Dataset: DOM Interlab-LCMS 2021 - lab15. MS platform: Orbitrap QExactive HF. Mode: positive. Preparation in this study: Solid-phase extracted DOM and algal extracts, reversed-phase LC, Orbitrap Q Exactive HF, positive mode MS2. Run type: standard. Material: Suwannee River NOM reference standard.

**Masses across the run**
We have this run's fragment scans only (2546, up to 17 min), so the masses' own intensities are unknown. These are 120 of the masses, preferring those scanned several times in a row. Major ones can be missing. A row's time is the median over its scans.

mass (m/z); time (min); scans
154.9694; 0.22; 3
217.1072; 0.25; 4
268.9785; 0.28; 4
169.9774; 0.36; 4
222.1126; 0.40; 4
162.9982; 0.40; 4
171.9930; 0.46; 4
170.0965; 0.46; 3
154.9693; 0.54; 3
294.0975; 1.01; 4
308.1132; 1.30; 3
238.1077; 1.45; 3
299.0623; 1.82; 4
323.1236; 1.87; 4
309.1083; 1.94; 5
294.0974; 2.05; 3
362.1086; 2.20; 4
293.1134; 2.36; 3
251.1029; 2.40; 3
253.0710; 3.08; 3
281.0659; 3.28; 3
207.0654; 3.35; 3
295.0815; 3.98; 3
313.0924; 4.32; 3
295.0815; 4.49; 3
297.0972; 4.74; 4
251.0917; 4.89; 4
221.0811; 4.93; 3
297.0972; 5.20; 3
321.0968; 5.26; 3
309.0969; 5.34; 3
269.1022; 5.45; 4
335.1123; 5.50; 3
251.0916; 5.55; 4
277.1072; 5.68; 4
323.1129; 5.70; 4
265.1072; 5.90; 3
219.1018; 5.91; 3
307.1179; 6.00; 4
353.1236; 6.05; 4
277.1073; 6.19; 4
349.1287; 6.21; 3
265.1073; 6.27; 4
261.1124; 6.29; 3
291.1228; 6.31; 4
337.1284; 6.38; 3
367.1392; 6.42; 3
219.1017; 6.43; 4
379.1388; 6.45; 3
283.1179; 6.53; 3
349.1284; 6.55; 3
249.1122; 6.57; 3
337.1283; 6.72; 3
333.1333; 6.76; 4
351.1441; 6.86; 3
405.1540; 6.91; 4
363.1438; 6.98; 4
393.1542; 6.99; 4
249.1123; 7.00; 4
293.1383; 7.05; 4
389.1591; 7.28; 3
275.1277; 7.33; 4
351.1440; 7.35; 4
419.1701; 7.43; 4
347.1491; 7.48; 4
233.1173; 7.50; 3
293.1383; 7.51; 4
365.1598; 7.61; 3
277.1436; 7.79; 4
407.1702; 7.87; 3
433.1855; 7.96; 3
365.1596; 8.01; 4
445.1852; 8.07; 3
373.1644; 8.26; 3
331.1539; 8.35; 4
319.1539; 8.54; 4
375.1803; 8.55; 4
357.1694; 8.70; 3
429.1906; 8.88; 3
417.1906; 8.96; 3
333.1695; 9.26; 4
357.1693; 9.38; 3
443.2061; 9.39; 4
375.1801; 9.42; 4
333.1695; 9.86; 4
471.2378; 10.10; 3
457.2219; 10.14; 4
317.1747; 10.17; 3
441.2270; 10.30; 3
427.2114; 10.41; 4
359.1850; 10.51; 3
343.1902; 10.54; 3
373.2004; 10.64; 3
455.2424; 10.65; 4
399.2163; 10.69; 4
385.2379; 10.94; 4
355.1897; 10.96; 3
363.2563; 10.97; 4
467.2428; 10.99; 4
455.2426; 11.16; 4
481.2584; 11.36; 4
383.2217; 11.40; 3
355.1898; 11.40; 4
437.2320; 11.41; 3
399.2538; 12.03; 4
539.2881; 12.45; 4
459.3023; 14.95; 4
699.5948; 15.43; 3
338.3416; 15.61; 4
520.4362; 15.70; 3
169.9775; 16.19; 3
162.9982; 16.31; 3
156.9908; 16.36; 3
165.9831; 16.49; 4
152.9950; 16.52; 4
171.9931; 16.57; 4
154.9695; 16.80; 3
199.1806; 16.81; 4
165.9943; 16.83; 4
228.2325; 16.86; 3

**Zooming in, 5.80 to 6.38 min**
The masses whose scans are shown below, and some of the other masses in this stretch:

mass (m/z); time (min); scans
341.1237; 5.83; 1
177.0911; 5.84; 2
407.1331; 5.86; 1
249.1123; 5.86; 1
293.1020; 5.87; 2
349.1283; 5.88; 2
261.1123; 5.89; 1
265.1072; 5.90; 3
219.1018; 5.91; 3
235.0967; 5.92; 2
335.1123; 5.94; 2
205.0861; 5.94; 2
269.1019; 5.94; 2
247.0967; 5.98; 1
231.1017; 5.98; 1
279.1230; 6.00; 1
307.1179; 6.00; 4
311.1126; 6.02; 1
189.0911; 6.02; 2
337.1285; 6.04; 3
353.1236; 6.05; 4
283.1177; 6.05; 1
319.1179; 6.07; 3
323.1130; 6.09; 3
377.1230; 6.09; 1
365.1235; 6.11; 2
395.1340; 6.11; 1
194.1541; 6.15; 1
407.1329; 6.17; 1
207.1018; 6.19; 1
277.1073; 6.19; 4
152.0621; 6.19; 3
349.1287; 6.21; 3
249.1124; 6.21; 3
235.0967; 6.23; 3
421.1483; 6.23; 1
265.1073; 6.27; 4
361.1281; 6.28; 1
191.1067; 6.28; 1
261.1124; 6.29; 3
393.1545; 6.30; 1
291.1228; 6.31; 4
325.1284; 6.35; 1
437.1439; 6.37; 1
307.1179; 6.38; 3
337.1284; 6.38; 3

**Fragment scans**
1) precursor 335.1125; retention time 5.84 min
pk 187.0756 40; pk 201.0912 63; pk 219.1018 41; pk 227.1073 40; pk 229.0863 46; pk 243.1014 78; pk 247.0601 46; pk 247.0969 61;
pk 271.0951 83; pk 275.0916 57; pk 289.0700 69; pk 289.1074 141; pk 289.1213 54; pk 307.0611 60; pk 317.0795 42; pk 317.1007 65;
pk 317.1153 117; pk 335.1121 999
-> Best ion formula, uncertain: C17H19O7+.

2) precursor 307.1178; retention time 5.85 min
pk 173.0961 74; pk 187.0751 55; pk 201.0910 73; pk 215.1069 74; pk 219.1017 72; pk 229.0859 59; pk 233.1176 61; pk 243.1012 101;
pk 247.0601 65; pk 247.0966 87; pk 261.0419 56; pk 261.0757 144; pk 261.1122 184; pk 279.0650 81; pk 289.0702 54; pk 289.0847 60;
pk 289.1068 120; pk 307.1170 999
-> Mass differences fit CH2O2 to 261.1122, C2H4O2 to 247.0966, C2H2O3 to 233.1176. No confident formula. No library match.

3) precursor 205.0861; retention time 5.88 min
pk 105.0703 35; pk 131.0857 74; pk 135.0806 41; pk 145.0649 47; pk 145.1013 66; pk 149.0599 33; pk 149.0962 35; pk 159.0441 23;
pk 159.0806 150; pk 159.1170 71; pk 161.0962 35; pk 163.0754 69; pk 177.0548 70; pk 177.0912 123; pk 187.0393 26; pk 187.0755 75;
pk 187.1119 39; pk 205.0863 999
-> The ion is C12H13O3+.
Assigned peaks: 105.0703 = C8H9+; 131.0857 = C10H11+ loss of C2H2O3; 135.0806 = C9H11O+ loss of C3H2O2; 145.0649 = C10H9O+ loss of C2H4O2; 149.0599 = C9H9O2+ loss of C3H4O; 149.0962 = C10H13O+ loss of C2O2; 159.0441 = C10H7O2+ loss of C2H6O; 159.0806 = C11H11O+ loss of CH2O2; 161.0962 = C11H13O+ loss of CO2; 163.0754 = C10H11O2+ loss of C2H2O; 177.0548 = C10H9O3+ loss of C2H4; 177.0912 = C11H13O2+ loss of CO; 187.0755 = C12H11O2+ loss of H2O; 205.0863 = C12H13O3+ (precursor)

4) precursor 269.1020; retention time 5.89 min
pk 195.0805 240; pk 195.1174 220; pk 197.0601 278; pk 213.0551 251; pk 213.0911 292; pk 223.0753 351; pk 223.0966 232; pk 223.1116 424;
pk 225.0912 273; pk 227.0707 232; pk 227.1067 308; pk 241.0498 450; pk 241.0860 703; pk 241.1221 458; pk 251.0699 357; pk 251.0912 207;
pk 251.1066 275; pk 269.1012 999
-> Mass differences fit CH2O2 to 223.0966. No confident formula. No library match.

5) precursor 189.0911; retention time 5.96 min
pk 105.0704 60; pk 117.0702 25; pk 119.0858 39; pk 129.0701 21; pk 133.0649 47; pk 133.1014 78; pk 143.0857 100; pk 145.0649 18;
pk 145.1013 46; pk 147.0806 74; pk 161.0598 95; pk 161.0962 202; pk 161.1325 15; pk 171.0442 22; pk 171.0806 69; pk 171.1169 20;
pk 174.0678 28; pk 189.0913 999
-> The ion is C12H13O2+.
Assigned peaks: 105.0704 = C8H9+ loss of C4H4O2; 117.0702 = C9H9+ loss of C3H4O2; 119.0858 = C9H11+ loss of C3H2O2; 129.0701 = C10H9+ loss of C2H4O2; 133.0649 = C9H9O+ loss of C3H4O; 133.1014 = C10H13+ loss of C2O2; 143.0857 = C11H11+ loss of CH2O2; 145.0649 = C10H9O+ loss of C2H4O; 145.1013 = C11H13+ loss of CO2; 147.0806 = C10H11O+ loss of C2H2O; 161.0598 = C10H9O2+ loss of C2H4; 161.0962 = C11H13O+ loss of CO; 171.0806 = C12H11O+ loss of H2O; 174.0678 = C11H10O2+•; 189.0913 = C12H13O2+ (precursor)

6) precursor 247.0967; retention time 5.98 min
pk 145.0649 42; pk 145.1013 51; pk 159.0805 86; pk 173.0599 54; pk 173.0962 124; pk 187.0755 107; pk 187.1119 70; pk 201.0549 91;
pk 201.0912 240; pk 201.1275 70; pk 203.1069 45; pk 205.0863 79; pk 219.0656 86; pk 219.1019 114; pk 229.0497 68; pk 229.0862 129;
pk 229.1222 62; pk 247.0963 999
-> The ion is C14H15O4+.
Assigned peaks: 145.0649 = C10H9O+; 145.1013 = C11H13+; 159.0805 = C11H11O+ loss of C3H4O3; 173.0599 = C11H9O2+ loss of C3H6O2; 173.0962 = C12H13O+ loss of C2H2O3; 187.0755 = C12H11O2+ loss of C2H4O2; 201.0549 = C12H9O3+ loss of C2H6O; 201.0912 = C13H13O2+ loss of CH2O2; 203.1069 = C13H15O2+ loss of CO2; 205.0863 = C12H13O3+ loss of C2H2O; 219.0656 = C12H11O4+ loss of C2H4; 219.1019 = C13H15O3+ loss of CO; 229.0862 = C14H13O3+ loss of H2O; 247.0963 = C14H15O4+ (precursor)

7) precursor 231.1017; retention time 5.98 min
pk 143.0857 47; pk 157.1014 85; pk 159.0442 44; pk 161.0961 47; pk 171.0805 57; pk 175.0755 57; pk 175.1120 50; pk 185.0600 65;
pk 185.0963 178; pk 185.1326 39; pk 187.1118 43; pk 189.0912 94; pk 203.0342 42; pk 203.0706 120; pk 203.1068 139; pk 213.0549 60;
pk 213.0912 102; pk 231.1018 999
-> The ion is C14H15O3+.
Assigned peaks: 143.0857 = C11H11+ loss of C3H4O3; 157.1014 = C12H13+ loss of C2H2O3; 159.0442 = C10H7O2+ loss of C4H8O; 161.0961 = C11H13O+ loss of C3H2O2; 171.0805 = C12H11O+ loss of C2H4O2; 175.0755 = C11H11O2+ loss of C3H4O; 175.1120 = C12H15O+ loss of C2O2; 185.0600 = C12H9O2+ loss of C2H6O; 185.0963 = C13H13O+ loss of CH2O2; 187.1118 = C13H15O+ loss of CO2; 189.0912 = C12H13O2+ loss of C2H2O; 203.0706 = C12H11O3+ loss of C2H4; 203.1068 = C13H15O2+ loss of CO; 213.0912 = C14H13O2+ loss of H2O; 231.1018 = C14H15O3+ (precursor)

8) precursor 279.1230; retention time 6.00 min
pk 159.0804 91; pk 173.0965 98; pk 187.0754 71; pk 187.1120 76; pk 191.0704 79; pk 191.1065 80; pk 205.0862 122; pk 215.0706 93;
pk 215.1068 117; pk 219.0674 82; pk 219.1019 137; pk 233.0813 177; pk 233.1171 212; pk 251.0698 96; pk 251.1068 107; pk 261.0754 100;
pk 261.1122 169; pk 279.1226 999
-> Likely formula C15H18O5 ([M+H]+, ion C15H19O5+).
Assigned peaks: 159.0804 = C11H11O+; 173.0965 = C12H13O+; 187.0754 = C12H11O2+ loss of C3H8O3; 187.1120 = C13H15O+ loss of C2H4O4; 191.0704 = C11H11O3+ loss of C4H8O2; 191.1065 = C12H15O2+ loss of C3H4O3; 205.0862 = C12H13O3+ loss of C3H6O2; 215.0706 = C13H11O3+; 215.1068 = C14H15O2+ loss of CH2O2 + H2O; 219.1019 = C13H15O3+ loss of C2H4O2; 233.0813 = C13H13O4+ loss of C2H6O; 279.1226 = C15H19O5+ (precursor)

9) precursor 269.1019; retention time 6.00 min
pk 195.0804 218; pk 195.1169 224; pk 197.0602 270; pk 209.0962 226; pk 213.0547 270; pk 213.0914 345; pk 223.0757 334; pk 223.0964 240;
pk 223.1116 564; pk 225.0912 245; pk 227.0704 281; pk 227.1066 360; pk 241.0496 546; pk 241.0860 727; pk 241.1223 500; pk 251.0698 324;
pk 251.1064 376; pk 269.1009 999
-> Best ion formula, uncertain: C13H17O6+. This spectrum alone may not be enough to confirm it.

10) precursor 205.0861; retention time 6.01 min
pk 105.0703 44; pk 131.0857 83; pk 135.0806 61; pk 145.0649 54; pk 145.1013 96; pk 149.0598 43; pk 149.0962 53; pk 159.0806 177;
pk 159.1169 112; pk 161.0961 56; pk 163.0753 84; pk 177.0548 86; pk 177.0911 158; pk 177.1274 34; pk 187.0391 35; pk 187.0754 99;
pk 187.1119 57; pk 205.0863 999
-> The ion is C12H13O3+.
Assigned peaks: 105.0703 = C8H9+; 131.0857 = C10H11+ loss of C2H2O3; 135.0806 = C9H11O+ loss of C3H2O2; 145.0649 = C10H9O+ loss of C2H4O2; 149.0598 = C9H9O2+ loss of C3H4O; 149.0962 = C10H13O+ loss of C2O2; 159.0806 = C11H11O+ loss of CH2O2; 161.0961 = C11H13O+ loss of CO2; 163.0753 = C10H11O2+ loss of C2H2O; 177.0548 = C10H9O3+ loss of C2H4; 177.0911 = C11H13O2+ loss of CO; 187.0754 = C12H11O2+ loss of H2O; 205.0863 = C12H13O3+ (precursor)

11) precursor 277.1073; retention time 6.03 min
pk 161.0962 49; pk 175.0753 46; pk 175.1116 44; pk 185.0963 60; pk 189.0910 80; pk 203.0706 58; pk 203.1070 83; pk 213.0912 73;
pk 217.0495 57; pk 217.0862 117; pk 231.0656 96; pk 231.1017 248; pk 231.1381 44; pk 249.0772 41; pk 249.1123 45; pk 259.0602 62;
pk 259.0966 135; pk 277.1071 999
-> The ion is C15H17O5+.
Assigned peaks: 161.0962 = C11H13O+; 175.0753 = C11H11O2+; 175.1116 = C12H15O+; 185.0963 = C13H13O+ loss of C2H4O4; 189.0910 = C12H13O2+ loss of C3H4O3; 203.0706 = C12H11O3+ loss of C3H6O2; 203.1070 = C13H15O2+ loss of C2H2O3; 213.0912 = C14H13O2+ loss of CH2O2 + H2O; 217.0495 = C12H9O4+ loss of C3H8O; 217.0862 = C13H13O3+ loss of C2H4O2; 231.0656 = C13H11O4+ loss of C2H6O; 231.1017 = C14H15O3+ loss of CH2O2; 249.0772 = C13H13O5+ loss of C2H4; 249.1123 = C14H17O4+ loss of CO; 259.0966 = C15H15O4+ loss of H2O; 277.1071 = C15H17O5+ (precursor)

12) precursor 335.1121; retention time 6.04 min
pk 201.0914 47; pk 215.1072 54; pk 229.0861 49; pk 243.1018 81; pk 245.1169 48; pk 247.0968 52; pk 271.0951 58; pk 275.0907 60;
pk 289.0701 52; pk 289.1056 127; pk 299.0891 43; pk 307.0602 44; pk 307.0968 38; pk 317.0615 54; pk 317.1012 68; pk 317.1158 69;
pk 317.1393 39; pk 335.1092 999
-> No confident formula. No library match.

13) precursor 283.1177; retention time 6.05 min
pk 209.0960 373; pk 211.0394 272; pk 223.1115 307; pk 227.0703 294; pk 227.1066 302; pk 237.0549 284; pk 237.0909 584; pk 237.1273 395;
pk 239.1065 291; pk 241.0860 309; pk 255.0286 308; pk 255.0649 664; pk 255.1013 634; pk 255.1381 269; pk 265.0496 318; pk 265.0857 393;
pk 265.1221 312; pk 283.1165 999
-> The ion is C14H19O6+. This ion alone may not settle the call.

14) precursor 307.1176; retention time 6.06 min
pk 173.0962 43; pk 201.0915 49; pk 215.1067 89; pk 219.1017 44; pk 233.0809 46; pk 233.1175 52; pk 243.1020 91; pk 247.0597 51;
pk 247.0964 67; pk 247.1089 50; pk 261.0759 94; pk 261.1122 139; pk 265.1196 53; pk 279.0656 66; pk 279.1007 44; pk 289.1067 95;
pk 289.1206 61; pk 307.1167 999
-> Mass differences fit CH2O2 to 261.1122, C2H6O to 261.0759, C2H4O2 to 247.0964, CH2O2 + H2O to 243.1020. No confident formula. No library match.

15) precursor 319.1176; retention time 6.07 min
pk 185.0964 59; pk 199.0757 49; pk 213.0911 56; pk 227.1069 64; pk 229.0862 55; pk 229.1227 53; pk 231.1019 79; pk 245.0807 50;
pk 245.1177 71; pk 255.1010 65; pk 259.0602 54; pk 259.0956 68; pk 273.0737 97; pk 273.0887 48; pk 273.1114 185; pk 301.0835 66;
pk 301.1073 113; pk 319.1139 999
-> Mass differences fit H2O to 301.1073, C2H2O3 to 245.1177. No confident formula. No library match.

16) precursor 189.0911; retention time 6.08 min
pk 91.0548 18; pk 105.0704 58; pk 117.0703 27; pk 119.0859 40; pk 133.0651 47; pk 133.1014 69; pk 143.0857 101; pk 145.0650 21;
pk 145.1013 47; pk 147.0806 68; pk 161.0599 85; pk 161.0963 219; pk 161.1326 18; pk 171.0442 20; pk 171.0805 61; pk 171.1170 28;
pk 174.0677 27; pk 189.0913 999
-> The ion is C12H13O2+.
Assigned peaks: 91.0548 = C7H7+ loss of C5H6O2; 105.0704 = C8H9+ loss of C4H4O2; 117.0703 = C9H9+ loss of C3H4O2; 119.0859 = C9H11+ loss of C3H2O2; 133.0651 = C9H9O+ loss of C3H4O; 133.1014 = C10H13+ loss of C2O2; 143.0857 = C11H11+ loss of CH2O2; 145.0650 = C10H9O+ loss of C2H4O; 145.1013 = C11H13+ loss of CO2; 147.0806 = C10H11O+ loss of C2H2O; 161.0599 = C10H9O2+ loss of C2H4; 161.0963 = C11H13O+ loss of CO; 171.0805 = C12H11O+ loss of H2O; 174.0677 = C11H10O2+•; 189.0913 = C12H13O2+ (precursor)

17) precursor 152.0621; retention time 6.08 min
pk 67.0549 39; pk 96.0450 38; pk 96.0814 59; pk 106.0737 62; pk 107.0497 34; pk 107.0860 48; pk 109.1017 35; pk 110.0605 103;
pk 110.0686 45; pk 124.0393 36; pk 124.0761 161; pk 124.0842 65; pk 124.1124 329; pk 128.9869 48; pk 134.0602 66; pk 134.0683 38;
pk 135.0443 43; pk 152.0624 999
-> No confident formula. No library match.

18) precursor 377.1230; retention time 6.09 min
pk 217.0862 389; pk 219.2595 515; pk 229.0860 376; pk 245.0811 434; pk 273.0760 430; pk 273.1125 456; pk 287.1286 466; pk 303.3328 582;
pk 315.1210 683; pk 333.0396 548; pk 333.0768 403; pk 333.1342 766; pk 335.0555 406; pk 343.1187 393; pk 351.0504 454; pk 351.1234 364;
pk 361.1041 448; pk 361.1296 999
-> Likely formula C19H20O8 ([M+H]+, ion C19H21O8+).
Assigned peaks: 217.0862 = C13H13O3+; 229.0860 = C14H13O3+; 245.0811 = C14H13O4+; 273.0760 = C15H13O5+; 273.1125 = C16H17O4+; 287.1286 = C17H19O4+ loss of C2H2O4; 333.1342 = C18H21O6+ loss of CO2

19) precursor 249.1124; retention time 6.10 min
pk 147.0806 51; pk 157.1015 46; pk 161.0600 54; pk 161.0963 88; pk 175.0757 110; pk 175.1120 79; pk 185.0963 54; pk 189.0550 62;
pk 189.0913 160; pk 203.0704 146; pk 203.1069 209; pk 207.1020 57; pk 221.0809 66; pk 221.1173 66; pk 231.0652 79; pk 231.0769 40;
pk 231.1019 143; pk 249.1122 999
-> The ion is C14H17O4+.
Assigned peaks: 147.0806 = C10H11O+; 157.1015 = C12H13+ loss of C2H4O4; 161.0600 = C10H9O2+ loss of C4H8O2; 161.0963 = C11H13O+ loss of C3H4O3; 175.0757 = C11H11O2+ loss of C3H6O2; 175.1120 = C12H15O+ loss of C2H2O3; 185.0963 = C13H13O+ loss of CH2O2 + H2O; 189.0550 = C11H9O3+ loss of C3H8O; 189.0913 = C12H13O2+ loss of C2H4O2; 203.0704 = C12H11O3+ loss of C2H6O; 203.1069 = C13H15O2+ loss of CH2O2; 207.1020 = C12H15O3+ loss of C2H2O; 221.0809 = C12H13O4+ loss of C2H4; 221.1173 = C13H17O3+ loss of CO; 231.1019 = C14H15O3+ loss of H2O; 249.1122 = C14H17O4+ (precursor)

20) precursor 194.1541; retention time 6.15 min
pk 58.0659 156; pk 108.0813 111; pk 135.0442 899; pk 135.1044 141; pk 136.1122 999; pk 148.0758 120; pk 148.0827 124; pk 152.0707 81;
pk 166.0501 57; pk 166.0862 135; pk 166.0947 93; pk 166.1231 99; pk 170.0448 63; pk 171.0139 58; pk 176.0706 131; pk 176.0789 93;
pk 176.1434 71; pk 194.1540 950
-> Likely formula C12H19NO ([M+H]+, ion C12H20NO+).

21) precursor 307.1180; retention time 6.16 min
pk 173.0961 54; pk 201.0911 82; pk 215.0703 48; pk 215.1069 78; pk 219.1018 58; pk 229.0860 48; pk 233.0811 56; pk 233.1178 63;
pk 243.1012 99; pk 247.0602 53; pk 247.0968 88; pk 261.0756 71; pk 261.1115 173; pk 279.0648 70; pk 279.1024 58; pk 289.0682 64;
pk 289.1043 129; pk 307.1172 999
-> The ion is C16H19O6+.

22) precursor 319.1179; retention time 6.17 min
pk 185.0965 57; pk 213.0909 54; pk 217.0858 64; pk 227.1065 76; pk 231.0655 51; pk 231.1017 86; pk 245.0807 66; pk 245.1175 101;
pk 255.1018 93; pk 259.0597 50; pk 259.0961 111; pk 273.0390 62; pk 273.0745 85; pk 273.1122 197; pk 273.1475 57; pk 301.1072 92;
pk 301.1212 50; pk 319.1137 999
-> Mass differences fit CH2O2 + H2O to 255.1018, C2H2O3 to 245.1175. No confident formula. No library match.

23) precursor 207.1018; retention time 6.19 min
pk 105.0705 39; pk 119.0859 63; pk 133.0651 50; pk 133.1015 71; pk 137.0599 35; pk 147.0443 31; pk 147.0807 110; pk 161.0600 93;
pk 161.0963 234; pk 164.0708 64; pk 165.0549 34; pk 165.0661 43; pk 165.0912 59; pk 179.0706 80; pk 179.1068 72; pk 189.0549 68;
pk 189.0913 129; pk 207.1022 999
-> The ion is C12H15O3+.
Assigned peaks: 105.0705 = C8H9+; 119.0859 = C9H11+ loss of C3H4O3; 133.0651 = C9H9O+ loss of C3H6O2; 133.1015 = C10H13+ loss of C2H2O3; 137.0599 = C8H9O2+ loss of C4H6O; 147.0443 = C9H7O2+ loss of C3H8O; 147.0807 = C10H11O+ loss of C2H4O2; 161.0600 = C10H9O2+ loss of C2H6O; 161.0963 = C11H13O+ loss of CH2O2; 165.0549 = C9H9O3+ loss of C3H6; 165.0912 = C10H13O2+ loss of C2H2O; 179.0706 = C10H11O3+ loss of C2H4; 179.1068 = C11H15O2+ loss of CO; 189.0913 = C12H13O2+ loss of H2O; 207.1022 = C12H15O3+ (precursor)

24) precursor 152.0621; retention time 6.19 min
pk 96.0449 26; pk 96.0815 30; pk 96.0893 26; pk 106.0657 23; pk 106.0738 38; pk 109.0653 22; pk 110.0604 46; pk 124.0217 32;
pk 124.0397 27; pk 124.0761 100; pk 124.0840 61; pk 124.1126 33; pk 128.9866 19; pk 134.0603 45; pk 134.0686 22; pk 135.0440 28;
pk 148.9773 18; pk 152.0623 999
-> No confident formula. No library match.

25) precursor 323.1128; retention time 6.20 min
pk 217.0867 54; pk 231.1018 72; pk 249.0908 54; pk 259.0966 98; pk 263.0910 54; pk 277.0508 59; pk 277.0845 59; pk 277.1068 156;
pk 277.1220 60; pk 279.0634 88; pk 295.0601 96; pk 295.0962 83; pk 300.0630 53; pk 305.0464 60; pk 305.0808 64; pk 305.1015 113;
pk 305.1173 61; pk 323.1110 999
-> Mass differences fit CH2O2 + H2O to 259.0966. No confident formula. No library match.

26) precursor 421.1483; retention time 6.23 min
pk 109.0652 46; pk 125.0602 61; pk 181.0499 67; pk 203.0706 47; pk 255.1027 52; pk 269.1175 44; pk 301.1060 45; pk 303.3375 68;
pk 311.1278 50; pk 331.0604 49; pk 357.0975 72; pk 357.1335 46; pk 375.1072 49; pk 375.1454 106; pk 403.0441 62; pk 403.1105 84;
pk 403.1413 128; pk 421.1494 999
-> Best ion formula, uncertain: C21H25O9+.
Assigned peaks: 109.0652 = C7H9O+; 125.0602 = C7H9O2+; 181.0499 = C9H9O4+; 203.0706 = C12H11O3+; 255.1027 = C16H15O3+; 269.1175 = C17H17O3+; 357.0975 = C19H17O7+; 357.1335 = C20H21O6+ loss of CH2O2 + H2O; 375.1454 = C20H23O7+ loss of CH2O2; 403.1413 = C21H23O8+ loss of H2O; 421.1494 = C21H25O9+ (precursor)

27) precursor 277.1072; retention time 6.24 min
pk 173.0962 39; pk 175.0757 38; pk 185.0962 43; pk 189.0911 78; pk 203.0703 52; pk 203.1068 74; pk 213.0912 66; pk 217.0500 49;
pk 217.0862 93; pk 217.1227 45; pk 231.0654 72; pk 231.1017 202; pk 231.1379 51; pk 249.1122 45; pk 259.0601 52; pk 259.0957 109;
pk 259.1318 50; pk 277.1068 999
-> The ion is C15H17O5+.
Assigned peaks: 173.0962 = C12H13O+; 175.0757 = C11H11O2+; 185.0962 = C13H13O+ loss of C2H4O4; 189.0911 = C12H13O2+ loss of C3H4O3; 203.0703 = C12H11O3+ loss of C3H6O2; 203.1068 = C13H15O2+ loss of C2H2O3; 213.0912 = C14H13O2+ loss of CH2O2 + H2O; 217.0500 = C12H9O4+ loss of C3H8O; 217.0862 = C13H13O3+ loss of C2H4O2; 231.0654 = C13H11O4+ loss of C2H6O; 231.1017 = C14H15O3+ loss of CH2O2; 249.1122 = C14H17O4+ loss of CO; 277.1068 = C15H17O5+ (precursor)

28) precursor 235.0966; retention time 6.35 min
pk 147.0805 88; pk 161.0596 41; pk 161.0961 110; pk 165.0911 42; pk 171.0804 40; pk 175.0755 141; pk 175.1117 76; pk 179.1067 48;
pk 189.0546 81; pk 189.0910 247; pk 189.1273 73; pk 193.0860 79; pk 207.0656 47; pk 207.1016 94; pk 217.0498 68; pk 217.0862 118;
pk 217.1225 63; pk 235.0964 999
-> The ion is C13H15O4+.
Assigned peaks: 147.0805 = C10H11O+ loss of C3H4O3; 161.0596 = C10H9O2+ loss of C3H6O2; 161.0961 = C11H13O+ loss of C2H2O3; 165.0911 = C10H13O2+ loss of C3H2O2; 171.0804 = C12H11O+ loss of CH2O2 + H2O; 175.0755 = C11H11O2+ loss of C2H4O2; 179.1067 = C11H15O2+ loss of C2O2; 189.0546 = C11H9O3+ loss of C2H6O; 189.0910 = C12H13O2+ loss of CH2O2; 193.0860 = C11H13O3+ loss of C2H2O; 207.0656 = C11H11O4+ loss of C2H4; 207.1016 = C12H15O3+ loss of CO; 217.0862 = C13H13O3+ loss of H2O; 235.0964 = C13H15O4+ (precursor)

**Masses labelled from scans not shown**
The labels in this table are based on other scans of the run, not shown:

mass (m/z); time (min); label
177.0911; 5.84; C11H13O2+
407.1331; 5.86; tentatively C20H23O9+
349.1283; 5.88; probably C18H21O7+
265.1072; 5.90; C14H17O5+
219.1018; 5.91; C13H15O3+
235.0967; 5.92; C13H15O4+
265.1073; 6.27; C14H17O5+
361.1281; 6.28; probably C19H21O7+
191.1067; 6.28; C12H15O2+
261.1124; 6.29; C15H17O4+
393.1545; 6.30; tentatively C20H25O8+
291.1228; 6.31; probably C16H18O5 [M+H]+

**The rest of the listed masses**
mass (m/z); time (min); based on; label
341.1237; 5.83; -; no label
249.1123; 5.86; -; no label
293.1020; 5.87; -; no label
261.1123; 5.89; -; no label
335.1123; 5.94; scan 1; tentatively C17H19O7+
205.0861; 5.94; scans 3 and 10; C12H13O3+
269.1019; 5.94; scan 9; tentatively C13H17O6+
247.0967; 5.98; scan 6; C14H15O4+
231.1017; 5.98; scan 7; C14H15O3+
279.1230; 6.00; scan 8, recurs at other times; probably C15H18O5 [M+H]+ (perhaps background, or a peak's tail)
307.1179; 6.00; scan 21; probably C16H19O6+
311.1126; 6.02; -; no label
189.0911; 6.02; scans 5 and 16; C12H13O2+
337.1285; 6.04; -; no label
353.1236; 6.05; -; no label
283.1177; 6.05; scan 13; probably C14H19O6+
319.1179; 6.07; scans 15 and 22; no label
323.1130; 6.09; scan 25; no label
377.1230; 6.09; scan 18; probably C19H20O8 [M+H]+
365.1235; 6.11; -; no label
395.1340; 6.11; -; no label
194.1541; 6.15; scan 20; probably C12H19NO [M+H]+
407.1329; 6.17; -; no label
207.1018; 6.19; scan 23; C12H15O3+
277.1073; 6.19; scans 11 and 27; C15H17O5+
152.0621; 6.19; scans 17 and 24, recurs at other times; no label (perhaps background, or a peak's tail)
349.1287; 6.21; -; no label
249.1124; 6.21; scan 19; C14H17O4+
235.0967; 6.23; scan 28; C13H15O4+
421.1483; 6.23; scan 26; tentatively C21H25O9+
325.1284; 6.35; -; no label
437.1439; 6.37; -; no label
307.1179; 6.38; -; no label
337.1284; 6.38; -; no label